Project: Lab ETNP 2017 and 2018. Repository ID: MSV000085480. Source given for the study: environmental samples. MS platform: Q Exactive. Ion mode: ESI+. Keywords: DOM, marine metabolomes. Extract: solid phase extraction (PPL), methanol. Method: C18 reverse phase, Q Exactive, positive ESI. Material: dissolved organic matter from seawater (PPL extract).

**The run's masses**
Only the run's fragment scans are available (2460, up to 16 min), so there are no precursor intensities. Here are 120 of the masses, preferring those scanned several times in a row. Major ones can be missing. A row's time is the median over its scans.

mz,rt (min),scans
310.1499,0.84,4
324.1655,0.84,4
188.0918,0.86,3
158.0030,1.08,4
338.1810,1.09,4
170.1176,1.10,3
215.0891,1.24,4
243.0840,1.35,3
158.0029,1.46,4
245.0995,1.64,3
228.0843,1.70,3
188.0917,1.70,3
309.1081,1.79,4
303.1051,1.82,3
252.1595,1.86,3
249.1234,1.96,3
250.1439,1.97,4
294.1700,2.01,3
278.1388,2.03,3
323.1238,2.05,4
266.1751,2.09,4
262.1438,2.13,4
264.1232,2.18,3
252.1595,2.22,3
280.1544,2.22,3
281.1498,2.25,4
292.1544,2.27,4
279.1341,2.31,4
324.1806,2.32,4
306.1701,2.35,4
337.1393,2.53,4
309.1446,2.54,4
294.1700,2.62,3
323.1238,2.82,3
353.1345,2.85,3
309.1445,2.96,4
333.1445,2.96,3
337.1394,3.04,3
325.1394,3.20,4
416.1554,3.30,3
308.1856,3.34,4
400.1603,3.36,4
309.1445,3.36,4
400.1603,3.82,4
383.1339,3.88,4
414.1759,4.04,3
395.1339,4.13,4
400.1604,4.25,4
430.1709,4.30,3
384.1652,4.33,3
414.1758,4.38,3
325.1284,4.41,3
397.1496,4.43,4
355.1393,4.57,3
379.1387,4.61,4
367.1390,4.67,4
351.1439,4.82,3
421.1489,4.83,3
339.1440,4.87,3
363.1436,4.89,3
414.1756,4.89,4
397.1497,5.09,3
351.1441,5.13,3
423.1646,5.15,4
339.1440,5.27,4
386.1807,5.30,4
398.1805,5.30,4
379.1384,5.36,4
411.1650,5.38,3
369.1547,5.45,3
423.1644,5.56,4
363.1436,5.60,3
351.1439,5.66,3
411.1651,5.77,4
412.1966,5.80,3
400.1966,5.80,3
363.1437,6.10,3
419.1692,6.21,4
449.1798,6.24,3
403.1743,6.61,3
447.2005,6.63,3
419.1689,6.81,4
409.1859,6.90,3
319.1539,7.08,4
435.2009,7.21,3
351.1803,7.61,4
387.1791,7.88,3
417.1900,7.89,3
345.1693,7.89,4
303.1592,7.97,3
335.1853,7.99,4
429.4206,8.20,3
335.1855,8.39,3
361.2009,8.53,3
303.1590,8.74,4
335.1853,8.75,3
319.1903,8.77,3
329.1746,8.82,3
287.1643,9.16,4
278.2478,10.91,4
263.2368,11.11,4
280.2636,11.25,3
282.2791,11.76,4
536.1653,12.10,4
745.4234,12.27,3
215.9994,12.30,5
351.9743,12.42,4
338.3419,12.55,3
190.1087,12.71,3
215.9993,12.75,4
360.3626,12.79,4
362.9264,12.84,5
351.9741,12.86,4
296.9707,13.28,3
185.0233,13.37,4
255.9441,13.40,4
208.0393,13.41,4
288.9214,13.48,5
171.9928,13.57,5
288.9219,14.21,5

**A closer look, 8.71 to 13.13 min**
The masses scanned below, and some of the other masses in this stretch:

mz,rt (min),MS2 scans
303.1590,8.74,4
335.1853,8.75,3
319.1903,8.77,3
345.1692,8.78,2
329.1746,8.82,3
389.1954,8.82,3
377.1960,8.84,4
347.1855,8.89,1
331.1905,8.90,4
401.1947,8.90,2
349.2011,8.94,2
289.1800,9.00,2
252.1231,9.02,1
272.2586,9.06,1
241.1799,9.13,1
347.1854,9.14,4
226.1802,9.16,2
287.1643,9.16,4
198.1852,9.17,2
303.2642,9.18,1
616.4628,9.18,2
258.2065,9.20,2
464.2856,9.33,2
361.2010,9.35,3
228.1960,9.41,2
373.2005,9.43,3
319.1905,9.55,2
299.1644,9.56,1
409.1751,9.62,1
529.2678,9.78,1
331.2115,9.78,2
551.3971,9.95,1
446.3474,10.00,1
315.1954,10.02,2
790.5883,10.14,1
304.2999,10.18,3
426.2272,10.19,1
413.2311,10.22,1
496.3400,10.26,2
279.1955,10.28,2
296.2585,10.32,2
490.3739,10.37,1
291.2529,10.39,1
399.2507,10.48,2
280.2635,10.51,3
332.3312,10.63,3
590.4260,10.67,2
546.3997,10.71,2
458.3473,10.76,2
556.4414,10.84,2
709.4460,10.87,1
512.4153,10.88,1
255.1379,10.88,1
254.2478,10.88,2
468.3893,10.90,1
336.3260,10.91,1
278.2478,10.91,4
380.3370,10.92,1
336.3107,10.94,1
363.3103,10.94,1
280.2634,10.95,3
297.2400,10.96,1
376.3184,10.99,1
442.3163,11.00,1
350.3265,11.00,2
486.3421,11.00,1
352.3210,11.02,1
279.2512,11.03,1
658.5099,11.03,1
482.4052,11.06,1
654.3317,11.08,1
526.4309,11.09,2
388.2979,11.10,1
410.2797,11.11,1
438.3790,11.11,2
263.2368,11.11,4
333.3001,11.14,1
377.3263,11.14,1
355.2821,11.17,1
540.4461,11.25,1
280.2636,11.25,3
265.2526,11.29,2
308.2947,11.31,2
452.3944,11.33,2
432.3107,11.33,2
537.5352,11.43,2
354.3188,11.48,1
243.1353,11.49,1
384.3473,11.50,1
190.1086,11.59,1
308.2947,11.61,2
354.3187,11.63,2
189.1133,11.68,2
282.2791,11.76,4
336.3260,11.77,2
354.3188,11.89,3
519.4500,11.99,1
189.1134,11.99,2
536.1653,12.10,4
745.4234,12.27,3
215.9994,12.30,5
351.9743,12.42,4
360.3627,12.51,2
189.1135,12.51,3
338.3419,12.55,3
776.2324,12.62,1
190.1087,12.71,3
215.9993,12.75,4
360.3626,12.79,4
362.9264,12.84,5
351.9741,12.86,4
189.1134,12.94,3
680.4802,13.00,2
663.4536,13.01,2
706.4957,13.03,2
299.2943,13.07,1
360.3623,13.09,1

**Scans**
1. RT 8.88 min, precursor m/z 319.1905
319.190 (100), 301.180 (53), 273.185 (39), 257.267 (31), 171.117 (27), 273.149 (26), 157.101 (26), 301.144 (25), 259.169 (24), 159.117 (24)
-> Composition C19H27O4+; not identified further.
Fragment ions:
- 157.101 C12H13+ (loss of C7H14O4)
- 159.117 C12H15+ (loss of C7H12O4)
- 171.117 C13H15+ (loss of C6H12O4)
- 259.169 C17H23O2+ (loss of C2H4O2)
- 273.149 C17H21O3+ (loss of C2H6O)
- 273.185 C18H25O2+ (loss of CH2O2)
- 301.180 C19H25O3+ (loss of H2O)
- 319.190 C19H27O4+ precursor

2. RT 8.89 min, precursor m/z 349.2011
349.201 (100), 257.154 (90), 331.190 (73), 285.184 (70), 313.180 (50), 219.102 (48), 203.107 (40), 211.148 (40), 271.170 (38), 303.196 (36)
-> Composition C20H29O5+; not identified further.
Fragment ions:
- 203.107 C13H15O2+ (loss of C7H14O3)
- 211.148 C16H19+ (loss of C4H10O5)
- 219.102 C13H15O3+ (loss of C7H14O2)
- 257.154 C17H21O2+ (loss of C3H8O3)
- 271.170 C18H23O2+ (loss of C2H6O3)
- 285.184 C19H25O2+ (loss of CH2O2 + H2O)
- 303.196 C19H27O3+ (loss of CH2O2)
- 313.180 C20H25O3+ (loss of 2 H2O)
- 331.190 C20H27O4+ (loss of H2O)
- 349.201 C20H29O5+ precursor

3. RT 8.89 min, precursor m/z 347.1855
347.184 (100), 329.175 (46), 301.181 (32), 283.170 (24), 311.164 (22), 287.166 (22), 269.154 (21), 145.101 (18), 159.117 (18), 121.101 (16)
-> Composition C20H27O5+; not identified further.
Fragment ions:
- 121.101 C9H13+
- 145.101 C11H13+
- 159.117 C12H15+ (loss of C8H12O5)
- 269.154 C18H21O2+ (loss of C2H6O3)
- 283.170 C19H23O2+ (loss of CH2O2 + H2O)
- 301.181 C19H25O3+ (loss of CH2O2)
- 311.164 C20H23O3+ (loss of 2 H2O)
- 329.175 C20H25O4+ (loss of H2O)
- 347.184 C20H27O5+ precursor

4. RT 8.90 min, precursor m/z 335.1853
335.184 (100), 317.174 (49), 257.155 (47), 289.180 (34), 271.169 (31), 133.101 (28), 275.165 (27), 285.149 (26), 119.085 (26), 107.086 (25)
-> Composition C19H27O5+; not identified further.
Fragment ions:
- 107.086 C8H11+
- 119.085 C9H11+
- 133.101 C10H13+
- 257.155 C17H21O2+ (loss of C2H6O3)
- 271.169 C18H23O2+ (loss of CH2O2 + H2O)
- 275.165 C17H23O3+ (loss of C2H4O2)
- 285.149 C18H21O3+
- 289.180 C18H25O3+ (loss of CH2O2)
- 317.174 C19H25O4+ (loss of H2O)
- 335.184 C19H27O5+ precursor

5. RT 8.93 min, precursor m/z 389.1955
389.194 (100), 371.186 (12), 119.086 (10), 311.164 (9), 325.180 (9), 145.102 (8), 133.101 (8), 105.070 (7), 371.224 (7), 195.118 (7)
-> Composition C22H29O6+; not identified further.
Fragment ions:
- 105.070 C8H9+
- 119.086 C9H11+
- 133.101 C10H13+
- 145.102 C11H13+
- 195.118 C15H15+ (loss of C7H14O6)
- 311.164 C20H23O3+ (loss of C2H6O3)
- 325.180 C21H25O3+ (loss of CH2O2 + H2O)
- 371.186 C22H27O5+ (loss of H2O)
- 389.194 C22H29O6+ precursor

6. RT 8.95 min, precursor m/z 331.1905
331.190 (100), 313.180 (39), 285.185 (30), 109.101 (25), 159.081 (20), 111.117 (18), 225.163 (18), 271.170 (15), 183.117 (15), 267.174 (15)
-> Composition C20H27O4+; not identified further.
Fragment ions:
- 109.101 C8H13+
- 111.117 C8H15+
- 159.081 C11H11O+ (loss of C9H16O3)
- 183.117 C14H15+ (loss of C6H12O4)
- 225.163 C17H21+ (loss of C3H6O4)
- 267.174 C19H23O+ (loss of CH2O2 + H2O)
- 271.170 C18H23O2+ (loss of C2H4O2)
- 285.185 C19H25O2+ (loss of CH2O2)
- 313.180 C20H25O3+ (loss of H2O)
- 331.190 C20H27O4+ precursor

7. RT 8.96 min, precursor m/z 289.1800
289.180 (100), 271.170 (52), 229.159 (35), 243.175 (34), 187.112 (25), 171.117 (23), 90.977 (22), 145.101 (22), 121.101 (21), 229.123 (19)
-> Composition C18H25O3+; not identified further.
Fragment ions:
- 121.101 C9H13+ (loss of C9H12O3)
- 145.101 C11H13+ (loss of C7H12O3)
- 171.117 C13H15+ (loss of C5H10O3)
- 187.112 C13H15O+ (loss of C5H10O2)
- 229.123 C15H17O2+ (loss of C3H8O)
- 229.159 C16H21O+ (loss of C2H4O2)
- 243.175 C17H23O+ (loss of CH2O2)
- 271.170 C18H23O2+ (loss of H2O)
- 289.180 C18H25O3+ precursor

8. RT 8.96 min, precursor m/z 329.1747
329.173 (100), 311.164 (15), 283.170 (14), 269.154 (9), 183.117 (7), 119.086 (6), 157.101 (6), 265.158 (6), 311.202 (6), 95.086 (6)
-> Composition C20H25O4+; not identified further.
Fragment ions:
- 95.086 C7H11+
- 119.086 C9H11+
- 157.101 C12H13+ (loss of C8H12O4)
- 183.117 C14H15+ (loss of C6H10O4)
- 269.154 C18H21O2+ (loss of C2H4O2)
- 283.170 C19H23O2+ (loss of CH2O2)
- 311.164 C20H23O3+ (loss of H2O)
- 329.173 C20H25O4+ precursor

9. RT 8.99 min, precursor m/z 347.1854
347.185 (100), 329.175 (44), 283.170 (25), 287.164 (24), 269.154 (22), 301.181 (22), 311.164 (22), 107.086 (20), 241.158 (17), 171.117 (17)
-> Composition C20H27O5+; not identified further.
Fragment ions:
- 107.086 C8H11+
- 171.117 C13H15+ (loss of C7H12O5)
- 241.158 C17H21O+ (loss of C3H6O4)
- 269.154 C18H21O2+ (loss of C2H6O3)
- 283.170 C19H23O2+ (loss of CH2O2 + H2O)
- 287.164 C18H23O3+ (loss of C2H4O2)
- 301.181 C19H25O3+ (loss of CH2O2)
- 311.164 C20H23O3+ (loss of 2 H2O)
- 329.175 C20H25O4+ (loss of H2O)
- 347.185 C20H27O5+ precursor

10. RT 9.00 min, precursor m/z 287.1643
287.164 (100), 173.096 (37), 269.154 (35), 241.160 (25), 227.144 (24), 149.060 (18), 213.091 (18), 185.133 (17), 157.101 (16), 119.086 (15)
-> Composition C18H23O3+; not identified further.
Fragment ions:
- 119.086 C9H11+ (loss of C9H12O3)
- 149.060 C9H9O2+ (loss of C9H14O)
- 157.101 C12H13+ (loss of C6H10O3)
- 173.096 C12H13O+ (loss of C6H10O2)
- 185.133 C14H17+ (loss of C4H6O3)
- 213.091 C14H13O2+ (loss of C4H10O)
- 227.144 C16H19O+ (loss of C2H4O2)
- 269.154 C18H21O2+ (loss of H2O)
- 287.164 C18H23O3+ precursor

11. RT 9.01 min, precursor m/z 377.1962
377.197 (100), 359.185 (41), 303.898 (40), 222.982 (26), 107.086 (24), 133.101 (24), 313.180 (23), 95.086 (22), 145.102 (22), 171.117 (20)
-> Likely formula C21H28O6 ([M+H]+, ion C21H29O6+). Class: Prenol lipids.
Fragment ions:
- 95.086 C7H11+
- 107.086 C8H11+
- 133.101 C10H13+
- 145.102 C11H13+
- 171.117 C13H15+
- 313.180 C20H25O3+ (loss of CH2O2 + H2O)
- 359.185 C21H27O5+ (loss of H2O)
- 377.197 C21H29O6+ precursor

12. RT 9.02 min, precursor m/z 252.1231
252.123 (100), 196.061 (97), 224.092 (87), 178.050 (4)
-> Composition C13H18NO4+; not identified further. Class: Pyridines and derivatives.
Fragment ions:
- 178.050 C9H8NO3+ (loss of C4H10O)
- 196.061 C9H10NO4+ (loss of C4H8)
- 224.092 C11H14NO4+ (loss of C2H4)
- 252.123 C13H18NO4+ precursor

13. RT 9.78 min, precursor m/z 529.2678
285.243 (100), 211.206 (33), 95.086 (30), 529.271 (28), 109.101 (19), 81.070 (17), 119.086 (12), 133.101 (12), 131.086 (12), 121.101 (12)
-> Likely the lipid SQMG 14:0 (C23H44O11S, [M+H]+). This scan alone may not settle the call.
Fragment ions:
- 81.070 C6H9+
- 95.086 C7H11+
- 109.101 C8H13+
- 119.086 C9H11+
- 121.101 C9H13+
- 131.086 C10H11+
- 133.101 C10H13+
- 211.206 C14H27O+
- 285.243 C17H33O3+
- 529.271 C23H45O11S+ precursor

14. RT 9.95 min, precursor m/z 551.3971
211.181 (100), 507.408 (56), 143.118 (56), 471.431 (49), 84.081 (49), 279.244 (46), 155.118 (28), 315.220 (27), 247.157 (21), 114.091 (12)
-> Neutral losses: CO2 to 507.408. Small ions: 155.118 C8H15N2O+, 143.118 C7H15N2O+, 114.091 C6H12NO+, 84.081 C5H10N+. Often a marker: 84.081 (lysine or pipecolate immonium); isomers are possible.

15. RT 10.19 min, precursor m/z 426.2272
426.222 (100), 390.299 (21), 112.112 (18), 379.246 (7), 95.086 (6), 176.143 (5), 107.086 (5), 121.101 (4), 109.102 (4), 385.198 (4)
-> Small ions: 121.101 C9H13+, 112.112 C7H14N+, 109.102 C8H13+, 107.086 C8H11+, 95.086 C7H11+.

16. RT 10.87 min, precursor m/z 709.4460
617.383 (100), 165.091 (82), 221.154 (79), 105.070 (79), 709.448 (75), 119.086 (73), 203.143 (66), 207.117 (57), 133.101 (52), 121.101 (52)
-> Ranked ion formulas (unconfirmed): C46H61O6+, score 0.68. The first would be C46H60O6 as [M+H]+. Assuming C46H61O6+: fragments: 617.383 C39H53O6+, 221.154 C14H21O2+, 207.117 C16H15+, 203.143 C14H19O+, 165.091 C10H13O2+, 133.101 C10H13+, 121.101 C9H13+, 119.086 C9H11+, 105.070 C8H9+.

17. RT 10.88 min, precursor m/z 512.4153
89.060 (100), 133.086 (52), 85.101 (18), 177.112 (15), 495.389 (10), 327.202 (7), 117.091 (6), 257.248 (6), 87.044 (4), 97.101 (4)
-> Likely Dodecylheptaglycol, CCCCCCCCCCCCOCCOCCOCCOCCOCCOCCOCCO or a close isomer (C26H54O8, [M+NH4]+).
Fragment ions:
- 85.101 C6H13+
- 87.044 C4H7O2+
- 89.060 C4H9O2+
- 117.091 C6H13O2+
- 133.086 C6H13O3+
- 177.112 C8H17O4+
- 257.248 C16H33O2+
- 327.202 C14H31O8+ (loss of C12H27N)
- 495.389 C26H55O8+ (loss of NH3)

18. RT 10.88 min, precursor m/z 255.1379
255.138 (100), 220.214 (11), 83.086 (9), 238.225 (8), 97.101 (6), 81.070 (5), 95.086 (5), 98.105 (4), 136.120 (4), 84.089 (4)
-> Composition C17H19O2+; not identified further. This scan alone may not settle the call.

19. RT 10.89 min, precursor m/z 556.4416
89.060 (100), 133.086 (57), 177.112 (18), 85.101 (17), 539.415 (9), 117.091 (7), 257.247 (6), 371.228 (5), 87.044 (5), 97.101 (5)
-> Tentatively Octaethylene glycol monododecyl ether, CCCCCCCCCCCCOCCOCCOCCOCCOCCOCCOCCOCCO or a related isomer (C28H58O9, [M+NH4]+). Class: Organooxygen compounds.
Fragment ions:
- 85.101 C6H13+
- 87.044 C4H7O2+
- 89.060 C4H9O2+
- 97.101 C7H13+
- 117.091 C6H13O2+
- 133.086 C6H13O3+
- 177.112 C8H17O4+
- 257.247 C16H33O2+
- 371.228 C16H35O9+ (loss of C12H27N)
- 539.415 C28H59O9+ (loss of NH3)

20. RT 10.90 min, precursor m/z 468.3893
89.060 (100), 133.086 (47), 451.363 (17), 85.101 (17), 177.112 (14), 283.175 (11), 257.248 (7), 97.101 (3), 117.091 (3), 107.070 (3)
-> Likely formula C24H50O7 ([M+NH4]+, ion C24H54NO7+). Class: Organooxygen compounds.
Fragment ions:
- 85.101 C6H13+
- 257.248 C16H33O2+
- 283.175 C12H27O7+ (loss of C12H27N)
- 451.363 C24H51O7+ (loss of NH3)
Ranked candidates for C24H50O7 [M+NH4]+:
- Hexaethylene glycol monododecyl ether, CCCCCCCCCCCCOCCOCCOCCOCCOCCOCCO (38%)
- CCCCCCCCCCC(C)OCCOCCOCCOCCOCCOCCO (in silico) (5%)
- not listed (57%)

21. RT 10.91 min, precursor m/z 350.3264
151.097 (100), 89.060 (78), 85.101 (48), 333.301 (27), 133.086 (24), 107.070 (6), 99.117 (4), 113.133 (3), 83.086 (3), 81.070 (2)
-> Tentatively 2-[2-(2-tridecoxyethoxy)ethoxy]ethanol, CCCCCCCCCCCCCOCCOCCOCCO or a related isomer (C19H40O4, [M+NH4]+).
Fragment ions:
- 85.101 C6H13+
- 99.117 C7H15+
- 107.070 C4H11O3+
- 151.097 C6H15O4+ (loss of C13H29N)
- 333.301 C19H41O4+ (loss of NH3)

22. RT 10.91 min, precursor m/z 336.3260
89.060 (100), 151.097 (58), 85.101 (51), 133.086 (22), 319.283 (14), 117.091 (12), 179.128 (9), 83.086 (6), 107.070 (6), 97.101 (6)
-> Best ion formula, uncertain: C22H42NO+. This scan alone may not settle the call. Much of the strong signal is not assigned to this ion.

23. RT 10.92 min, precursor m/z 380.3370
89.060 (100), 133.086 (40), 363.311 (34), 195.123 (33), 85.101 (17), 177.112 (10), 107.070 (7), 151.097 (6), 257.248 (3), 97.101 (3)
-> Likely 3,6,9,12-Tetraoxatetracosan-1-ol, CCCCCCCCCCCCOCCOCCOCCOCCO or a close isomer (C20H42O5, [M+NH4]+). Class: Organooxygen compounds.
Fragment ions:
- 85.101 C6H13+
- 107.070 C4H11O3+
- 151.097 C6H15O4+
- 195.123 C8H19O5+ (loss of C12H27N)
- 363.311 C20H43O5+ (loss of NH3)

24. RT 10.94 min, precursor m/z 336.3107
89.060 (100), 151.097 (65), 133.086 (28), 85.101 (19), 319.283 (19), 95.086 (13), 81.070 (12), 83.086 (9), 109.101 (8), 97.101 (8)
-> Likely Triethylene Glycol Monododecyl Ether, CCCCCCCCCCCCOCCOCCOCCO or a close isomer (C18H38O4, [M+NH4]+). Class: Organooxygen compounds.
Fragment ions:
- 81.070 C6H9+
- 83.086 C6H11+
- 85.101 C6H13+
- 95.086 C7H11+
- 97.101 C7H13+
- 109.101 C8H13+
- 151.097 C6H15O4+ (loss of C12H27N)

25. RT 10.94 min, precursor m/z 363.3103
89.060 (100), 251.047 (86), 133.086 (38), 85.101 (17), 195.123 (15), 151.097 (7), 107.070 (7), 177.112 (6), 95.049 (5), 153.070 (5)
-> Comes out with scan 23, and together they fit one molecule, C20H42O5, as [M+NH4]+ there and [M+H]+ here. Tentatively 3,6,9,12-Tetraoxatetracosan-1-ol, CCCCCCCCCCCCOCCOCCOCCOCCO or a related isomer (C20H42O5, [M+H]+). Class: Organooxygen compounds.
Fragment ions:
- 85.101 C6H13+
- 95.049 C6H7O+
- 107.070 C4H11O3+
- 151.097 C6H15O4+
- 195.123 C8H19O5+ (loss of C12H24)

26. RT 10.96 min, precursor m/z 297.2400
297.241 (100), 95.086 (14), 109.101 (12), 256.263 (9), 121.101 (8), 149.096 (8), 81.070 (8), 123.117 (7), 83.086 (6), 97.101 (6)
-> Tentatively 2-(2-dodecoxyethoxy)ethanol, CCCCCCCCCCCCOCCOCCO or a related isomer (C16H34O3, [M+Na]+). This ion alone may not settle the call.
Fragment ions:
- 81.070 C6H9+
- 83.086 C6H11+
- 95.086 C7H11+
- 97.101 C7H13+
- 109.101 C8H13+
- 121.101 C9H13+
- 123.117 C9H15+
- 297.241 C16H34NaO3+ precursor

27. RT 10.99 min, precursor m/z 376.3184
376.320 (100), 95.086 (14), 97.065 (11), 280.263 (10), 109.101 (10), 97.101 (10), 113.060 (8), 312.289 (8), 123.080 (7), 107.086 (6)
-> Best ion formula, uncertain: C22H43NNaO2+. This ion alone may not settle the call.
Fragment ions:
- 95.086 C7H11+
- 97.065 C6H9O+
- 97.101 C7H13+
- 107.086 C8H11+
- 109.101 C8H13+
- 113.060 C6H9O2+
- 123.080 C8H11O+
- 280.263 C18H34NO+ (loss of C4H9NaO)
- 312.289 C19H38NO2+ (loss of C3H5Na)
- 376.320 C22H43NNaO2+ precursor

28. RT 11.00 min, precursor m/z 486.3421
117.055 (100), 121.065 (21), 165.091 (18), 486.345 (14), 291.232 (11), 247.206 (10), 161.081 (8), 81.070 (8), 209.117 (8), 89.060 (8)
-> Tentatively CCCCCCCCCc1ccc(OCCOCCOCCOCCOCC(=O)OC)cc1 or a related isomer (C26H44O7, [M+NH4]+).
Fragment ions:
- 81.070 C6H9+
- 117.055 C5H9O3+
- 121.065 C8H9O+
- 161.081 C7H13O4+
- 165.091 C10H13O2+
- 209.117 C12H17O3+
- 247.206 C17H27O+
- 291.232 C19H31O2+ (loss of C7H17NO5)
- 486.345 C26H48NO7+ precursor

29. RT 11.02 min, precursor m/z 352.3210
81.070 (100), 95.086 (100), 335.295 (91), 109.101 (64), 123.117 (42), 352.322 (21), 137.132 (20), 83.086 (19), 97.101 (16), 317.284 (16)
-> A weak lead: FA 22:3, C22H38O2, [M+NH4]+.
Fragment ions:
- 81.070 C6H9+
- 83.086 C6H11+
- 95.086 C7H11+
- 97.101 C7H13+
- 109.101 C8H13+
- 123.117 C9H15+
- 137.132 C10H17+
- 317.284 C22H37O+ (loss of H2O + NH3)
- 335.295 C22H39O2+ (loss of NH3)
- 352.322 C22H42NO2+ precursor

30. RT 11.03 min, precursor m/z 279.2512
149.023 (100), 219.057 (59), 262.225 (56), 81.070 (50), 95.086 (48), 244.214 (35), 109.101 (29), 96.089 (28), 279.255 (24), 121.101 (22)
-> Composition C18H32NO+; not identified further. The selected precursor is its M+1 isotope peak.

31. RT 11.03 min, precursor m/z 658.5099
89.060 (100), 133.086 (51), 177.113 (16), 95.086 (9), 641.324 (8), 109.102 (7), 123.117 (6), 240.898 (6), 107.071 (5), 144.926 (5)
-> Likely formula C33H68O11 ([M+NH4]+, ion C33H72NO11+).
Fragment ions:
- 89.060 C4H9O2+
- 95.086 C7H11+
- 107.071 C4H11O3+
- 109.102 C8H13+
- 123.117 C9H15+
- 133.086 C6H13O3+
- 177.113 C8H17O4+
Ranked candidates for C33H68O11 [M+NH4]+:
- C13-Alcohol-10-ethoxylate, CCCCCCCCCCCCCOCCOCCOCCOCCOCCOCCOCCOCCOCCOCCO (22%)
- CCCCCCCCCCCC(C)OCCOCCOCCOCCOCCOCCOCCOCCOCCOCCO (20%)
- CC(C)CCCCCCCCCCOCCOCCOCCOCCOCCOCCOCCOCCOCCOCCO (5%)
- not listed (53%)

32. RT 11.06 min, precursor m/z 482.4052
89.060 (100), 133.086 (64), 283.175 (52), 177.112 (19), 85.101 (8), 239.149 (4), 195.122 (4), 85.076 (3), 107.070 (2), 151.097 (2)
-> Likely formula C25H52O7 ([M+NH4]+, ion C25H56NO7+). Class: Organooxygen compounds.
Fragment ions:
- 85.101 C6H13+
- 283.175 C12H27O7+ (loss of C13H29N)
Ranked candidates for C25H52O7 [M+NH4]+:
- CCCCCCCCCCCCCOCCOCCOCCOCCOCCOCCO (27%)
- CCCCCCCCCCCC(C)OCCOCCOCCOCCOCCOCCO (in silico) (8%)
- not listed (65%)

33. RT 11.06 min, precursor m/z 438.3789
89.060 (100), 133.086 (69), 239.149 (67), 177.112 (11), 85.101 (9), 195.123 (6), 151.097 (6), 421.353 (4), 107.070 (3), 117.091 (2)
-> Likely formula C23H48O6 ([M+NH4]+, ion C23H52NO6+).
Fragment ions:
- 85.101 C6H13+
- 151.097 C6H15O4+
- 195.123 C8H19O5+
- 239.149 C10H23O6+ (loss of C13H29N)
Ranked candidates for C23H48O6 [M+NH4]+:
- 2-[2-[2-[2-(2-tridecoxyethoxy)ethoxy]ethoxy]ethoxy]ethanol, CCCCCCCCCCCCCOCCOCCOCCOCCOCCO (20%)
- CCCCCCCCCCCC(C)OCCOCCOCCOCCOCCO (in silico) (11%)
- not listed (69%)

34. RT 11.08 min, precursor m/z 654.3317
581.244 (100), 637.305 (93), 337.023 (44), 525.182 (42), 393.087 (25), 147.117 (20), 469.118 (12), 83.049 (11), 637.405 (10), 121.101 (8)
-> [M+NH4]+ of C33H50O8P2; best candidate, uncertain: CC(C)(C)c1ccc(OP2(=O)OCC3(CO2)COP(=O)(Oc2ccc(C(C)(C)C)cc2C(C)(C)C)OC3)c(C(C)(C)C)c1.
Fragment ions:
- 83.049 C5H7O+
- 121.101 C9H13+
- 147.117 C11H15+
- 337.023 C11H15O8P2+
- 393.087 C15H23O8P2+
- 469.118 C21H27O8P2+ (loss of C12H27N)
- 581.244 C29H43O8P2+ (loss of C4H11N)
- 637.305 C33H51O8P2+ (loss of NH3)
Ranked candidates for C33H50O8P2 [M+NH4]+:
- CC(C)(C)c1ccc(OP2(=O)OCC3(CO2)COP(=O)(Oc2ccc(C(C)(C)C)cc2C(C)(C)C)OC3)c(C(C)(C)C)c1 (66%)
- not listed (34%)

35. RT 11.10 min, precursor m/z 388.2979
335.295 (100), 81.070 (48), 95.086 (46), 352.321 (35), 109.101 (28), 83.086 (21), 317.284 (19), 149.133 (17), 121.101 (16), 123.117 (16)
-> Neutral losses: HCl to 352.321. Small ions: 149.133 C11H17+, 123.117 C9H15+, 121.101 C9H13+, 109.101 C8H13+, 95.086 C7H11+, 83.086 C6H11+, 81.070 C6H9+.

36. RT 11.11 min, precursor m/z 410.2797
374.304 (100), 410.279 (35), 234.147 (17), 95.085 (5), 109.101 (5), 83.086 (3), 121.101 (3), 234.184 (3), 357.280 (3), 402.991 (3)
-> Neutral losses: HCl to 374.304. Small ions: 95.085 C7H11+.

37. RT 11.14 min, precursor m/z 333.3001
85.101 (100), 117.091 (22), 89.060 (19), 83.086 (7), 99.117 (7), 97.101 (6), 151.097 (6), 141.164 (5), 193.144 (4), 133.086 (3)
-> Likely formula C19H40O4 ([M+H]+, ion C19H41O4+). Class: Organooxygen compounds.
Fragment ions:
- 83.086 C6H11+
- 85.101 C6H13+
- 97.101 C7H13+
- 99.117 C7H15+
- 117.091 C6H13O2+
- 141.164 C10H21+ (loss of C9H20O4)
- 151.097 C6H15O4+ (loss of C13H26)
Ranked candidates for C19H40O4 [M+H]+:
- 1-[1-(1-decoxypropan-2-yloxy)propan-2-yloxy]propan-2-ol, CCCCCCCCCCOCC(C)OCC(C)OCC(C)O (26%)
- 2-[2-(2-tridecoxyethoxy)ethoxy]ethanol, CCCCCCCCCCCCCOCCOCCOCCO (11%)
- CC(CO)OCC(C)OCC(C)OC(C)(C)C(C)CC(C)(C)C (3%)
- not listed (60%)

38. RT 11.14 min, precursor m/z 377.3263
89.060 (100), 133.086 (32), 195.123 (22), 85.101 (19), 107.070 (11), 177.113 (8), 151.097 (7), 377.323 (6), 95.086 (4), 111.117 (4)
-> Tentatively 2-[2-[2-(2-tridecoxyethoxy)ethoxy]ethoxy]ethanol, CCCCCCCCCCCCCOCCOCCOCCOCCO or a related isomer (C21H44O5, [M+H]+).
Fragment ions:
- 85.101 C6H13+
- 95.086 C7H11+
- 107.070 C4H11O3+
- 151.097 C6H15O4+
- 195.123 C8H19O5+ (loss of C13H26)
- 377.323 C21H45O5+ precursor

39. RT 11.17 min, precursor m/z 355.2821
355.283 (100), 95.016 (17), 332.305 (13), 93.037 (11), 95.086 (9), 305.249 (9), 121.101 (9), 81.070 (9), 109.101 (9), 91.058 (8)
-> Comes out with scan 37, and together they fit one molecule, C19H40O4, as [M+H]+ there and [M+Na]+ here. So this ion is probably C19H40NaO4+.

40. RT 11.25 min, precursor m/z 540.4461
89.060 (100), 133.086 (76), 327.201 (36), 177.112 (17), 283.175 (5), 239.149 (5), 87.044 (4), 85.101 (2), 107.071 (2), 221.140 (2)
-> Tentatively CCCCCCCCCCCCCCOCCOCCOCCOCCOCCOCCOCCO or a related isomer (C28H58O8, [M+NH4]+). Class: Organooxygen compounds.
Fragment ions:
- 239.149 C10H23O6+
- 283.175 C12H27O7+
- 327.201 C14H31O8+

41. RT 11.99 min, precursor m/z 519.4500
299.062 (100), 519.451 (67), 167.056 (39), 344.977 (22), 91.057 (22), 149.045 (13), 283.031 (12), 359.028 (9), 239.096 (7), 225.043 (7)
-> Reads as siloxane background ion.

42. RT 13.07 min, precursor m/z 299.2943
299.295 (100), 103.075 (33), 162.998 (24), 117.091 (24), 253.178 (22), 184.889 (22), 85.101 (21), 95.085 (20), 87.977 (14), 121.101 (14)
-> Tentatively Methyl stearate, CCCCCCCCCCCCCCCCCC(=O)OC or a related isomer (C19H38O2, [M+H]+). Class: Fatty Acyls.
Fragment ions:
- 85.101 C6H13+
- 95.085 C7H11+
- 103.075 C5H11O2+ (loss of C14H28)
- 117.091 C6H13O2+ (loss of C13H26)
- 121.101 C9H13+
- 299.295 C19H39O2+ precursor
Ranked candidates for C19H38O2 [M+H]+:
- Methyl stearate, CCCCCCCCCCCCCCCCCC(=O)OC (39%)
- not listed (61%)

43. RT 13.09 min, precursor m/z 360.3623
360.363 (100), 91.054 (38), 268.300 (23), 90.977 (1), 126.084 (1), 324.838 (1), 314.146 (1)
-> Likely Cetalkonium, CCCCCCCCCCCCCCCC[N+](C)(C)Cc1ccccc1 or a close isomer (C25H46N, [M]+).
Fragment ions:
- 91.054 C7H7+
- 268.300 C18H38N+ (loss of C7H8)
- 360.363 C25H46N+ precursor
Ranked candidates for C25H46N [M]+:
- Cetalkonium, CCCCCCCCCCCCCCCC[N+](C)(C)Cc1ccccc1 (30%)
- not listed (70%)

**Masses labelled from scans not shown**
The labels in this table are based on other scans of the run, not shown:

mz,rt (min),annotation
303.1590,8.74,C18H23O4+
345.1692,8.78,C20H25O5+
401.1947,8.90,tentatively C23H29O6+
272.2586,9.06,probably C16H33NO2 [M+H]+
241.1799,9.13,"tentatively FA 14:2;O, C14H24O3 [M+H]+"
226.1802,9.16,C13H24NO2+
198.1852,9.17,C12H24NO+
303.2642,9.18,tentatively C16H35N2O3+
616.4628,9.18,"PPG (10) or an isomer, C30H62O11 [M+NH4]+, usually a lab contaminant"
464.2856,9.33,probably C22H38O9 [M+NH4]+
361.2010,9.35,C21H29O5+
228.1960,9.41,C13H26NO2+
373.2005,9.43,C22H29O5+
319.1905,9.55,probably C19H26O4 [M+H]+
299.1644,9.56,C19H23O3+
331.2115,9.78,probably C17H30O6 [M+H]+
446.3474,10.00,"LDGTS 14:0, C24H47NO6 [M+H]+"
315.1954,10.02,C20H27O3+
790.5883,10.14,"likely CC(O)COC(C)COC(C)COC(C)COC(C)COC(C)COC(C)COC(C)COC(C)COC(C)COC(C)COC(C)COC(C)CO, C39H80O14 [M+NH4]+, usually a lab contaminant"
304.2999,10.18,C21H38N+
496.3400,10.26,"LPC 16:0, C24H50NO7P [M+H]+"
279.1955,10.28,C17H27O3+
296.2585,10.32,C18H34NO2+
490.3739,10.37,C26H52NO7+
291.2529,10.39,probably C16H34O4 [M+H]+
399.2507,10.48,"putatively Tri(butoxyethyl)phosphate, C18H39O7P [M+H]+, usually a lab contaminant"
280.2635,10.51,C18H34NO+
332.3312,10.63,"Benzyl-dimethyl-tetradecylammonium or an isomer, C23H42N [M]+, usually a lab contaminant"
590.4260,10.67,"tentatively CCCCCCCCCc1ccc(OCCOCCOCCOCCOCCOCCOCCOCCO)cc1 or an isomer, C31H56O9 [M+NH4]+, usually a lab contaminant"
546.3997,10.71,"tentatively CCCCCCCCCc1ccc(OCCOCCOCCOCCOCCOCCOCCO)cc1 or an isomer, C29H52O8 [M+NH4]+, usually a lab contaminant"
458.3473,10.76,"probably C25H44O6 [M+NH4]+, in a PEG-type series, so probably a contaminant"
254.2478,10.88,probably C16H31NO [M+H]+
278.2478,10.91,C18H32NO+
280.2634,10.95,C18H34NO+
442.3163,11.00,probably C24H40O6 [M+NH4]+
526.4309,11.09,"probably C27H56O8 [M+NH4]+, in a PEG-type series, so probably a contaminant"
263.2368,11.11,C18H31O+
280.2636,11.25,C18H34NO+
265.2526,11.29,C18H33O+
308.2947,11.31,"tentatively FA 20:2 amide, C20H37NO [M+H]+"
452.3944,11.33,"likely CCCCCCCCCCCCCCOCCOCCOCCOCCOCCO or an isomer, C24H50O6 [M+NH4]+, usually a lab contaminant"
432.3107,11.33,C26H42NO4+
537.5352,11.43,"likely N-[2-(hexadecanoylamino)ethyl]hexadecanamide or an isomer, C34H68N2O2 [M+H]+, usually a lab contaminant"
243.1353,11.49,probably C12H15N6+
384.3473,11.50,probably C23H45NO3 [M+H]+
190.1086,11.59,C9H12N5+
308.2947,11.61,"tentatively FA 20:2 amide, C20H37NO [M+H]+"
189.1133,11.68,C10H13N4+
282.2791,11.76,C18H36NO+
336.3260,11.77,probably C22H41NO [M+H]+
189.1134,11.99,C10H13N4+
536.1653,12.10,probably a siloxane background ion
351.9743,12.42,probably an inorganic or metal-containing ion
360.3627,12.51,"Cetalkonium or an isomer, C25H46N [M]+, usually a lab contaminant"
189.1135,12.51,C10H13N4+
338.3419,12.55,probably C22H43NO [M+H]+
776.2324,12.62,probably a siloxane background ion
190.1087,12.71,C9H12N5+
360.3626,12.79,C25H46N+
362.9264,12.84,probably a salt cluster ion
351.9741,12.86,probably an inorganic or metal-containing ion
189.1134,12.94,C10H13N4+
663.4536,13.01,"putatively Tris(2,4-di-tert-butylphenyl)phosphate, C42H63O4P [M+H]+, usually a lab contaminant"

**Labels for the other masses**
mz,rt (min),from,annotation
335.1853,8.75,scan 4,C19H27O5+
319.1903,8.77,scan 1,C19H27O4+
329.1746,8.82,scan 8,C20H25O4+
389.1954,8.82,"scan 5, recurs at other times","C22H29O6+ (perhaps background, or a peak's tail)"
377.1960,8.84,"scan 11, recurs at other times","probably C21H28O6 [M+H]+ (perhaps background, or a peak's tail)"
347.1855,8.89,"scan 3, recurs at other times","C20H27O5+ (perhaps background, or a peak's tail)"
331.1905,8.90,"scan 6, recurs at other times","C20H27O4+ (perhaps background, or a peak's tail)"
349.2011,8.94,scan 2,C20H29O5+
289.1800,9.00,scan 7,C18H25O3+
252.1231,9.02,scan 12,C13H18NO4+
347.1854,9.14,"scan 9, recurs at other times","C20H27O5+ (perhaps background, or a peak's tail)"
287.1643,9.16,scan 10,C18H23O3+
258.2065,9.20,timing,probably [M+NH4]+ of the molecule that gives 241.1799 (tentatively FA 14:2;O)
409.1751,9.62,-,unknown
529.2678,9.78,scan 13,"likely SQMG 14:0, C23H44O11S [M+H]+"
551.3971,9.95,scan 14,unknown
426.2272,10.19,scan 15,unknown
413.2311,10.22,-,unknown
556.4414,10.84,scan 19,"tentatively Octaethylene glycol monododecyl ether or an isomer, C28H58O9 [M+NH4]+, usually a lab contaminant"
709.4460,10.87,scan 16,unknown
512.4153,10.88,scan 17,"likely Dodecylheptaglycol or an isomer, C26H54O8 [M+NH4]+, usually a lab contaminant"
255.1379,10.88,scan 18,probably C17H19O2+
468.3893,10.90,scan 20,"probably C24H50O7 [M+NH4]+, in a PEG-type series, so probably a contaminant"
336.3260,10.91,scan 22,tentatively C22H42NO+ (the spectrum may be mixed)
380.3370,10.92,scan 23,"likely 3,6,9,12-Tetraoxatetracosan-1-ol or an isomer, C20H42O5 [M+NH4]+, usually a lab contaminant"
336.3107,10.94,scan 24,"likely Triethylene Glycol Monododecyl Ether or an isomer, C18H38O4 [M+NH4]+, usually a lab contaminant"
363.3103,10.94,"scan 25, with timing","probably [M+H]+ of the molecule that gives 380.3370 (likely 3,6,9,12-Tetraoxatetracosan-1-ol or an isomer), usually a lab contaminant"
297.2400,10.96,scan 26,"tentatively 2-(2-dodecoxyethoxy)ethanol or an isomer, C16H34O3 [M+Na]+, usually a lab contaminant"
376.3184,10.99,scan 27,tentatively C22H43NNaO2+
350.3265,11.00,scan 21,"tentatively 2-[2-(2-tridecoxyethoxy)ethoxy]ethanol or an isomer, C19H40O4 [M+NH4]+, usually a lab contaminant"
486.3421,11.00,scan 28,"tentatively CCCCCCCCCc1ccc(OCCOCCOCCOCCOCC(=O)OC)cc1 or an isomer, C26H44O7 [M+NH4]+, usually a lab contaminant"
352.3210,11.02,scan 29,"tentatively FA 22:3, C22H38O2 [M+NH4]+"
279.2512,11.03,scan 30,perhaps an isotope peak of C18H32NO+
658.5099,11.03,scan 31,probably C33H68O11 [M+NH4]+
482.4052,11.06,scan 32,"probably C25H52O7 [M+NH4]+, in a PEG-type series, so probably a contaminant"
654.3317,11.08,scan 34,"tentatively CC(C)(C)c1ccc(OP2(=O)OCC3(CO2)COP(=O)(Oc2ccc(C(C)(C)C)cc2C(C)(C)C)OC3)c(C(C)(C)C)c1, C33H50O8P2 [M+NH4]+, usually a lab contaminant"
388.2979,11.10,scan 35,unknown
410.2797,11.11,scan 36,unknown
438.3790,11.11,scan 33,"probably C23H48O6 [M+NH4]+, in a PEG-type series, so probably a contaminant"
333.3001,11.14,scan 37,probably C19H40O4 [M+H]+
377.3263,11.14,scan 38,"tentatively 2-[2-[2-(2-tridecoxyethoxy)ethoxy]ethoxy]ethanol or an isomer, C21H44O5 [M+H]+, usually a lab contaminant"
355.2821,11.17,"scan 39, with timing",probably [M+Na]+ of the molecule that gives 333.3001 (C19H40O4)
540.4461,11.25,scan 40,"tentatively CCCCCCCCCCCCCCOCCOCCOCCOCCOCCOCCOCCO or an isomer, C28H58O8 [M+NH4]+, usually a lab contaminant"
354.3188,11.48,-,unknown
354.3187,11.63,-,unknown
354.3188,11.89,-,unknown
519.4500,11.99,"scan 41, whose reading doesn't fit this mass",unknown
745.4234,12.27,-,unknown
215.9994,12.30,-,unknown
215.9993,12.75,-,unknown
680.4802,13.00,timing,"probably [M+NH4]+ of the molecule that gives 663.4536 (putatively Tris(2,4-di-tert-butylphenyl)phosphate), usually a lab contaminant"
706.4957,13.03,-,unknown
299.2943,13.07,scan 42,"tentatively Methyl stearate or an isomer, C19H38O2 [M+H]+"
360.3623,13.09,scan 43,"likely Cetalkonium or an isomer, C25H46N [M]+, usually a lab contaminant"

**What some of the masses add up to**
- At 9.13 min, 2 masses probably come from one molecule, tentatively FA 14:2;O (C14H24O3): 241.1799 [M+H]+ and 258.2065 [M+NH4]+.
- At 10.92 min, 2 masses probably come from one molecule, likely 3,6,9,12-Tetraoxatetracosan-1-ol or an isomer (C20H42O5), usually a lab contaminant: 380.3370 [M+NH4]+ and 363.3103 [M+H]+.
- At 11.14 min, 2 masses probably come from one molecule, C19H40O4: 333.3001 [M+H]+ and 355.2821 [M+Na]+.
- At 13.01 min, 2 masses probably come from one molecule, putatively Tris(2,4-di-tert-butylphenyl)phosphate (C42H63O4P), usually a lab contaminant: 663.4536 [M+H]+ and 680.4802 [M+NH4]+.